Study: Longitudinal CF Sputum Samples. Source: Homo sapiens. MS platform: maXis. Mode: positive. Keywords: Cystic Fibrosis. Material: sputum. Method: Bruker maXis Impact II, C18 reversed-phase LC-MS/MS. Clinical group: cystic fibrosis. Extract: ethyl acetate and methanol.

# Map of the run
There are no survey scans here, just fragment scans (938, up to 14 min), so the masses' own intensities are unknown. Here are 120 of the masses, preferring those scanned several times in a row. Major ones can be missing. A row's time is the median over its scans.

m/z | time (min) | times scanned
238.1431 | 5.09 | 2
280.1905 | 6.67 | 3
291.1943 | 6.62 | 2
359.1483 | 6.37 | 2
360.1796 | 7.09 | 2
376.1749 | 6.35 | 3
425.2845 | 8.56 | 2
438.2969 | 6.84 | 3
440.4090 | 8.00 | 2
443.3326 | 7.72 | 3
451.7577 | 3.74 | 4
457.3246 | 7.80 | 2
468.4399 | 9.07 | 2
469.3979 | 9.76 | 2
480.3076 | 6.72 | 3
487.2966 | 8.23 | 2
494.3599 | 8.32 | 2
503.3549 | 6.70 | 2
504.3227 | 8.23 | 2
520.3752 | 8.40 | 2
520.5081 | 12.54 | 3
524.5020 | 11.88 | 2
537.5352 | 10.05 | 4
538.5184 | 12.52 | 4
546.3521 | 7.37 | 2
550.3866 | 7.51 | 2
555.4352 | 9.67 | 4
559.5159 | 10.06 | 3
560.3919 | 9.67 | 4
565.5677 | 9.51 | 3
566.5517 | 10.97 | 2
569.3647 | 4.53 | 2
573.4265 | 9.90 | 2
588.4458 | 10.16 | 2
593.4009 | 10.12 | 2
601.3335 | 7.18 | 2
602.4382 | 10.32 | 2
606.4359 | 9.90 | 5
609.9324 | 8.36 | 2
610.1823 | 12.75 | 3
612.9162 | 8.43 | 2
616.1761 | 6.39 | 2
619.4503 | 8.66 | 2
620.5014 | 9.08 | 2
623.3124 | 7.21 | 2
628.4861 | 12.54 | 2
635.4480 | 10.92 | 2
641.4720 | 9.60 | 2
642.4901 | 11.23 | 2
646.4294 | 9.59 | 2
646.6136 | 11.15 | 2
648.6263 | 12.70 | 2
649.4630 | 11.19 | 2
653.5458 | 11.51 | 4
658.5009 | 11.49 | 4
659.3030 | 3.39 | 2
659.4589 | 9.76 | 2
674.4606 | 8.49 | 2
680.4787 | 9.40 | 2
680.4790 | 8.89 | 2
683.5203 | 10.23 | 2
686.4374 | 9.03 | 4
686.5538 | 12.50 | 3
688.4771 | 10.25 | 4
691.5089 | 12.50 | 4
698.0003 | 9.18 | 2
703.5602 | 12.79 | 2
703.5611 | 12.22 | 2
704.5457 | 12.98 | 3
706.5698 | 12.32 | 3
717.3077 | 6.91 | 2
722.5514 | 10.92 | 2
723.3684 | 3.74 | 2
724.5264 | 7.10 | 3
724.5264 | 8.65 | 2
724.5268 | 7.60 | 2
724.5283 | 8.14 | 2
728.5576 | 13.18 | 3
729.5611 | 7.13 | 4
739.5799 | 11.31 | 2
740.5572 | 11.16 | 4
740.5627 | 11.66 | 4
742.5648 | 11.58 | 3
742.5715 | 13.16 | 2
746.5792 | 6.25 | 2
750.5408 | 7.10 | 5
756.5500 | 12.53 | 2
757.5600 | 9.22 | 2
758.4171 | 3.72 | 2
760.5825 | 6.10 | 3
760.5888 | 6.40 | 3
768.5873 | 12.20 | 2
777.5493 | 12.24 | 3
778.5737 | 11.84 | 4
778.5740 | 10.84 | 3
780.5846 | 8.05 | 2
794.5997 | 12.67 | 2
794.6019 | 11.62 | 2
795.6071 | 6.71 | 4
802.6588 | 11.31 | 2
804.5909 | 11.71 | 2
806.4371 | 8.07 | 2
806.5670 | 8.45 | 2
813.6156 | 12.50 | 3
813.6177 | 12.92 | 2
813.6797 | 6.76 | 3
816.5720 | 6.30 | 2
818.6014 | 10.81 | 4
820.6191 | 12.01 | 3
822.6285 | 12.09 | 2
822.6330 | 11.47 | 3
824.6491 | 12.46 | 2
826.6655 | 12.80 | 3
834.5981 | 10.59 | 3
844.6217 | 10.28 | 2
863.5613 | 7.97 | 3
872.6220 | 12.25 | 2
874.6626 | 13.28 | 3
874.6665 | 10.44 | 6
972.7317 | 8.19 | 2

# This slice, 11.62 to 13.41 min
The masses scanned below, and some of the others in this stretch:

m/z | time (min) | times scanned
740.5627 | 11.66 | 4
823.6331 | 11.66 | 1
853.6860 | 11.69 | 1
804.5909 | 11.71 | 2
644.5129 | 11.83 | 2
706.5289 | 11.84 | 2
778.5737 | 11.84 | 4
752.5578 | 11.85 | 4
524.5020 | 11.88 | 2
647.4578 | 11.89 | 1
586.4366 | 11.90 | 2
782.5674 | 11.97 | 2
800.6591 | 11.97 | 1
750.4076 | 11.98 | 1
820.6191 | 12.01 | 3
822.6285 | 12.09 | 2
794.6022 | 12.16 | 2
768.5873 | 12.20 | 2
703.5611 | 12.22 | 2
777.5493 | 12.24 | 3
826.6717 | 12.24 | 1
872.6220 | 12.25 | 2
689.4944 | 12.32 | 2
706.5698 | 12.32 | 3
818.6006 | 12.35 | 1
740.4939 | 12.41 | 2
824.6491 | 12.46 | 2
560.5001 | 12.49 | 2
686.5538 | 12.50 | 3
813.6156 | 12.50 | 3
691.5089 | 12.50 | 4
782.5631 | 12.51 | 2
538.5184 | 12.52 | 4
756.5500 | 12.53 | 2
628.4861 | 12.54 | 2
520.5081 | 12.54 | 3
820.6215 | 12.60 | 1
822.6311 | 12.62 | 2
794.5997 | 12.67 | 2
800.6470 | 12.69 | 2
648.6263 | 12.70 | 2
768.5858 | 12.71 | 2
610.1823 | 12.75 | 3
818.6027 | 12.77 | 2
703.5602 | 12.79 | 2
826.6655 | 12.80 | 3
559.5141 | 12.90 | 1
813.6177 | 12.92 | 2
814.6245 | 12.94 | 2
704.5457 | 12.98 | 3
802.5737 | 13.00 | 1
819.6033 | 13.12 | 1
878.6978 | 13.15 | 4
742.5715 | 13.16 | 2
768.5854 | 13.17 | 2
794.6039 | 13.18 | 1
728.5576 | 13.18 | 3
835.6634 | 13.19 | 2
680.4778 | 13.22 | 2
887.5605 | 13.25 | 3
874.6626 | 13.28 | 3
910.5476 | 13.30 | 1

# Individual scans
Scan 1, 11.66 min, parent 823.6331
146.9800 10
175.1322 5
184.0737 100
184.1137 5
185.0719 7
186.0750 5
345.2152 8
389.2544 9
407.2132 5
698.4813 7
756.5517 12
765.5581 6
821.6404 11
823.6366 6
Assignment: Probably PC O-40:5, C48H88NO7P, as [M+H]+. The selected precursor is its M+1 isotope peak. (p = 0.82)

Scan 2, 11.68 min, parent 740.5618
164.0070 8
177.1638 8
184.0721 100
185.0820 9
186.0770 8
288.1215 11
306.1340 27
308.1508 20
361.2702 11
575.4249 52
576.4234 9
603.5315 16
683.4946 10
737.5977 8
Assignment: Fragments: 683.4946 C39H72O7P+, 603.5315 C39H71O4+, 361.2702 C23H37O3+, 185.0820 C9H13O4+, 177.1638 C13H21+. [M+H]+ of PC O-34:4, C42H78NO7P (rule-based lipid annotation).

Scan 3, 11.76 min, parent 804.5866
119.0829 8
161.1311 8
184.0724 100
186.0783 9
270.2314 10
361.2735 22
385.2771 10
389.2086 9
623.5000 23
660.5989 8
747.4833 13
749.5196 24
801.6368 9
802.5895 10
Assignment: Assigned ions: 361.2735 C23H37O3+, 161.1311 C12H17+. The ion is best explained as C47H83NO7P+.

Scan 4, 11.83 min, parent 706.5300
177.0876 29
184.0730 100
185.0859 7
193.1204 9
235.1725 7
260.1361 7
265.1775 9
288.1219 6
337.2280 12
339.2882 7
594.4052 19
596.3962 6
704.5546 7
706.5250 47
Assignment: Tentative composition C38H77NO8P+. This scan alone may not settle the call. (p = 0.73)

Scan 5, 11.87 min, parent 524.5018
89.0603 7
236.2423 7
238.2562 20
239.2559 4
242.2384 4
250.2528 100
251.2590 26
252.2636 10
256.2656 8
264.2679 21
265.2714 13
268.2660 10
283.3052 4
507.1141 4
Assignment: Ion C33H66NO3+, likely [M+H]+ of C33H65NO3; structure open. (p = 0.99)

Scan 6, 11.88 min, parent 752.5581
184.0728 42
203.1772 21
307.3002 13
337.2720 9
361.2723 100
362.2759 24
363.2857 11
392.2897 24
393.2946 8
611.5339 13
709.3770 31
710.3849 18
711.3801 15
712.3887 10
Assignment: Assigned ions: 392.2897 C20H43NO4P+, 361.2723 C23H37O3+, 307.3002 C21H39O+, 203.1772 C15H23+. The ion is C43H79NO7P+. (p = 0.98) Likely class: Glycerophospholipids.

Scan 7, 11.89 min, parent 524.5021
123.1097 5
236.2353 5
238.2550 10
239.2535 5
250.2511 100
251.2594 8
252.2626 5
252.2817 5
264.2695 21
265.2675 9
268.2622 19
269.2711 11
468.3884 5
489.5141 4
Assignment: Ion C33H66NO3+, likely [M+H]+ of C33H65NO3; structure open. (p = 0.98) Likely class: Sphingolipids.

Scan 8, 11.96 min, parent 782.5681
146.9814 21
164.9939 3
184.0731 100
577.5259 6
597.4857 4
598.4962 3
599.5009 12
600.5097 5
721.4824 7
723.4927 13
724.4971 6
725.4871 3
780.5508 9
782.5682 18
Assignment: Peaks explained: 723.4927 C39H73NaO8P+, 146.9814 C2H5NaO4P+. The ion is C42H82NNaO8P+. (p = 0.97) Likely class: Glycerophospholipids.

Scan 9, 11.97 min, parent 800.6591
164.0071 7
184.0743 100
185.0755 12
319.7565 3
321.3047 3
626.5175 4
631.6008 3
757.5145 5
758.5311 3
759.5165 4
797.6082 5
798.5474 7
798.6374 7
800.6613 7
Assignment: Ion C46H91NO7P+, likely [M+H]+ of C46H90NO7P; structure open. (p = 0.87) Likely class: Glycerophospholipids. This scan alone may not settle the call.

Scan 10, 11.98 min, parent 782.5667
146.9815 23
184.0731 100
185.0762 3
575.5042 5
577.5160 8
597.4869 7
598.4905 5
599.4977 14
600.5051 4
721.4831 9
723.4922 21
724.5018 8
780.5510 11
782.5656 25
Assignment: The ion is C42H82NNaO8P+. (p = 0.97) Likely class: Glycerophospholipids.

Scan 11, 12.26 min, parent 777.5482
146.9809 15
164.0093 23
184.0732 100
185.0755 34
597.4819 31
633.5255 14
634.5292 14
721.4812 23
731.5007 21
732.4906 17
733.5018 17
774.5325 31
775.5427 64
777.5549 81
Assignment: Neutral losses: C2H7N to 732.4906, C2H6O to 731.5007, C4H8 to 721.4812, C6H12O6 to 597.4819.

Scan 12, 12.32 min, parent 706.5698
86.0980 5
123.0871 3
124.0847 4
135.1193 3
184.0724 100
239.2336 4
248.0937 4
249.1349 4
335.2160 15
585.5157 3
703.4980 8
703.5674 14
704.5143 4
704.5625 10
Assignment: [M+H]+ of PC O-31:0, C39H80NO7P (rule-based lipid annotation). Sum composition; the individual chains are not resolved.

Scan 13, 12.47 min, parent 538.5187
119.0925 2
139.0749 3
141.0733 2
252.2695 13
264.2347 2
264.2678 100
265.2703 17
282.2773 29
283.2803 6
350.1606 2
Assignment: Fragment formulas: 282.2773 C18H36NO+, 264.2678 C18H34N+, 252.2695 C17H34N+. The fragments point to ceramide: Cer 18:1;O2/16:0, C34H67NO3, [M+H]+.

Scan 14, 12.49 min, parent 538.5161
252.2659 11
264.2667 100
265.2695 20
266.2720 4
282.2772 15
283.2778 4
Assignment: [M+H]+ of Cer 18:1;O2/16:0, C34H67NO3 (rule-based lipid annotation). Double-bond positions are not determined.

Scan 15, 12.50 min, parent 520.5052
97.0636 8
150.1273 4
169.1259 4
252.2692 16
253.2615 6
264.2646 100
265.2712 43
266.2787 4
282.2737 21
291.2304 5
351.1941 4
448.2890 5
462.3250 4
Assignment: Fragments: 252.2692 C17H34N+, 97.0636 C6H9O+. Cer 18:1;O2/16:0, C34H67NO3, [M+H-H2O]+; ceramide by its class-specific fragments. Double-bond positions are not determined.

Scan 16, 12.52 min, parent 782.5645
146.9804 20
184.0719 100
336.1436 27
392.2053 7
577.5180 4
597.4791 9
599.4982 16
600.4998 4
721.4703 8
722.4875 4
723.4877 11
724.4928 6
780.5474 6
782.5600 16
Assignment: The ion is C42H82NNaO8P+. (p = 0.97) Likely class: Glycerophospholipids.

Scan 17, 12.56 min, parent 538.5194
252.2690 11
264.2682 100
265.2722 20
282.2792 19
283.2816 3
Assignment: Cer 18:1;O2/16:0, C34H67NO3, [M+H]+; ceramide by its class-specific fragments.

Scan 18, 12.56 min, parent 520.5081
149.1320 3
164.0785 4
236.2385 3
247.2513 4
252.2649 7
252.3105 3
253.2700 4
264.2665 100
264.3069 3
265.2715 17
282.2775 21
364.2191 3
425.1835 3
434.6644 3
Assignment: Peaks explained: 282.2775 C18H36NO+, 264.2665 C18H34N+. ceramide; Cer 18:1;O2/16:0; C34H67NO3; [M+H-H2O]+.

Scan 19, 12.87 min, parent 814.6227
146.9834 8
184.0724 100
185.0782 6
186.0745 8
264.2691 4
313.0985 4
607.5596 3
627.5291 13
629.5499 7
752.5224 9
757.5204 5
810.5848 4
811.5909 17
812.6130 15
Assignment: Ion C46H89NO8P+, likely [M+H]+ of C46H88NO8P; structure open. (p = 0.86) Likely class: Glycerophospholipids. This scan alone may not settle the call.

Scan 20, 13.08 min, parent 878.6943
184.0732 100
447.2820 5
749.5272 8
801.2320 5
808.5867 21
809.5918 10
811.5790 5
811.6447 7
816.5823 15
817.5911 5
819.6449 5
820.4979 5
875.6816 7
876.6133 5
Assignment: Probably PC O-44:5, C52H96NO7P, as [M+H]+. This scan alone may not settle the call. (p = 0.80)

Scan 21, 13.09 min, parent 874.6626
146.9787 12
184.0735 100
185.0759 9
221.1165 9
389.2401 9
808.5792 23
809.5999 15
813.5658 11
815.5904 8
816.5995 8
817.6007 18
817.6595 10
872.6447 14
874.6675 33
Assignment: A weak lead: PC O-44:7, C52H92NO7P, [M+H]+. This scan alone may not settle the call. (p = 0.69)

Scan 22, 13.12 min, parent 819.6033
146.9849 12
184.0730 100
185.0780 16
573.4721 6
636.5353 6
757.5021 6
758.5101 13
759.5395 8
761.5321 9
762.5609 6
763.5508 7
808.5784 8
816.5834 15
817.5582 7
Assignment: A weak lead: PC O-40:7, C48H84NO7P, [M+H]+. The selected precursor is its M+1 isotope peak. (p = 0.54)

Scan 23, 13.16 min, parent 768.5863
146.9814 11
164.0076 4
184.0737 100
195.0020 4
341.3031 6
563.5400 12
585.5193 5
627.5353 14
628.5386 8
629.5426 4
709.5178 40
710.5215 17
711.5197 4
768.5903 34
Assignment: Tentative composition C44H83NO7P+. This scan alone may not settle the call. (p = 0.82)

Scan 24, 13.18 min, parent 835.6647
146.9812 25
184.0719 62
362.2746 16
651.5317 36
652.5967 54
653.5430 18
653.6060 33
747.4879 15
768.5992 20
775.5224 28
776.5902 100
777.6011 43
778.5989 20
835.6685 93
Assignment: Ion C47H93N2NaO6P+, likely [M+Na]+ of C47H93N2O6P; structure open. (p = 0.88) Likely class: Sphingolipids.

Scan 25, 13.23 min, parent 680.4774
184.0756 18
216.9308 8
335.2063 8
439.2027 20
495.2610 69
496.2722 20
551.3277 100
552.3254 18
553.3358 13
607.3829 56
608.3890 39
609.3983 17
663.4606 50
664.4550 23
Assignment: Tentative composition C42H67NO4P+. (p = 0.75) Likely class: Organic phosphoric acids and derivatives.

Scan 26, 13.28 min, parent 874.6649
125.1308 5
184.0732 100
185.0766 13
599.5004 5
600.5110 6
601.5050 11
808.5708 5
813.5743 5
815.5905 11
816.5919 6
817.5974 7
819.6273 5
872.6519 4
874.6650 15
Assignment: Peaks explained: 816.5919 C48H83NO7P+, 815.5905 C49H84O7P+, 600.5110 C35H71NO4P+. Ion C52H93NO7P+, likely [M+H]+ of C52H92NO7P; structure open. (p = 0.75)

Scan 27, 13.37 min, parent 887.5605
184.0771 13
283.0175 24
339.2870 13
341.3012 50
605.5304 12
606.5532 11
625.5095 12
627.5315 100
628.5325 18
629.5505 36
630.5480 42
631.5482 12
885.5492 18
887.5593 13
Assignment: Ion C47H84O13P+, likely [M+H]+ of C47H83O13P; structure open. (p = 0.75) Likely class: Glycerophospholipids.

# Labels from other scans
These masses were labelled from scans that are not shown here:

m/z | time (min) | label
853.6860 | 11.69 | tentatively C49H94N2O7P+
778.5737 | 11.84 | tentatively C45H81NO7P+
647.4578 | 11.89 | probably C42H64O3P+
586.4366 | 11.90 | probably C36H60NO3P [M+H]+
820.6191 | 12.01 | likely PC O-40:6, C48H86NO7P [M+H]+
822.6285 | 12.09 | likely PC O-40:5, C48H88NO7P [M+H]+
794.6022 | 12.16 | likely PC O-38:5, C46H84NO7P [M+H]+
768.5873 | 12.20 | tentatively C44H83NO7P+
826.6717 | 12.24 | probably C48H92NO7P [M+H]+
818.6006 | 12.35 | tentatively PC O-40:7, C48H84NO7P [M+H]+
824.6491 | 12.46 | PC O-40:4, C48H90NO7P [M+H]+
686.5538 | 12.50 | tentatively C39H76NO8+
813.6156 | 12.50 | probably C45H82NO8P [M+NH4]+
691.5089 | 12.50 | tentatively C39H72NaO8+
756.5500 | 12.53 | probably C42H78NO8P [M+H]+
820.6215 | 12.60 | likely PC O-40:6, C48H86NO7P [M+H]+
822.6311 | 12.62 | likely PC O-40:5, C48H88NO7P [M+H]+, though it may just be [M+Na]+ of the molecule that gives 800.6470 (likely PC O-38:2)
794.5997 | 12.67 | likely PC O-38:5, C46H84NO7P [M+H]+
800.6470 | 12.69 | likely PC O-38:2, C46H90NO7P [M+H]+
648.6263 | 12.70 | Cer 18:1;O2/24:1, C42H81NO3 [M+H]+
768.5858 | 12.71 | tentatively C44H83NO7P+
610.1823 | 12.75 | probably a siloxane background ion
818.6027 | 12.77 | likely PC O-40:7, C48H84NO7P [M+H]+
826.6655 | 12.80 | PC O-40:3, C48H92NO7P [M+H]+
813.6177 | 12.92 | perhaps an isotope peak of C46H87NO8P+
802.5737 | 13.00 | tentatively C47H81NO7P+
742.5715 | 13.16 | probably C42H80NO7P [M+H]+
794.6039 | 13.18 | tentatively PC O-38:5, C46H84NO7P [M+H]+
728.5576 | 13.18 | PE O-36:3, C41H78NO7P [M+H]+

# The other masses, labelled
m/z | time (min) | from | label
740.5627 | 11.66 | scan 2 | PC O-34:4, C42H78NO7P [M+H]+
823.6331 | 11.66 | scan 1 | perhaps an isotope peak of C48H89NO7P+
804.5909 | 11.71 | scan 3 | C47H83NO7P+
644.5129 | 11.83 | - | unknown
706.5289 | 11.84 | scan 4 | tentatively C38H77NO8P+
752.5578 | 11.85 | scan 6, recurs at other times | C43H79NO7P+ (perhaps background, or a peak's tail)
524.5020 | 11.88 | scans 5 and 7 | probably C33H65NO3 [M+H]+
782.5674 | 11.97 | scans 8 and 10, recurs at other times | C42H82NNaO8P+ (perhaps background, or a peak's tail)
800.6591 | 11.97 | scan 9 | probably C46H90NO7P [M+H]+
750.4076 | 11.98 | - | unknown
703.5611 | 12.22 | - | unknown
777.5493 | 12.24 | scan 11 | unknown
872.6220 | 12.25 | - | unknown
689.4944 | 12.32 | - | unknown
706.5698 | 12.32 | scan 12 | PC O-31:0, C39H80NO7P [M+H]+
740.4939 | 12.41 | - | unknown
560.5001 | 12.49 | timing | probably [M+Na]+ of the molecule that gives 538.5184 (Cer 18:1;O2/16:0)
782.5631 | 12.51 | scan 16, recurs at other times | C42H82NNaO8P+ (perhaps background, or a peak's tail)
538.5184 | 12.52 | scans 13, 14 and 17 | Cer 18:1;O2/16:0, C34H67NO3 [M+H]+
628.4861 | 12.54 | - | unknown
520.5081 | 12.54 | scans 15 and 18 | Cer 18:1;O2/16:0, C34H67NO3 [M+H-H2O]+
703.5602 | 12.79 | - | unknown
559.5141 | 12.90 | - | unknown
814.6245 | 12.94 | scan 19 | probably C46H88NO8P [M+H]+
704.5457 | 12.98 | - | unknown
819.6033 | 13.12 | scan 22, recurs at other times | perhaps an isotope peak of C48H85NO7P+ (perhaps background, or a peak's tail)
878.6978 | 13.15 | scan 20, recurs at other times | likely PC O-44:5, C52H96NO7P [M+H]+ (perhaps background, or a peak's tail)
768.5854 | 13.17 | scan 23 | tentatively C44H83NO7P+
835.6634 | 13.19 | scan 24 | probably C47H93N2O6P [M+Na]+
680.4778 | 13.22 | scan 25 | tentatively C42H67NO4P+
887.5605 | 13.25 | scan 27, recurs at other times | probably C47H83O13P [M+H]+ (perhaps background, or a peak's tail)
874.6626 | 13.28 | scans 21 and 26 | tentatively PC O-44:7, C52H92NO7P [M+H]+
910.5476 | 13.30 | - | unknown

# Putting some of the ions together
- At 12.52 min, 2 masses probably come from one molecule, Cer 18:1;O2/16:0 (C34H67NO3): 538.5184 [M+H]+ and 560.5001 [M+Na]+.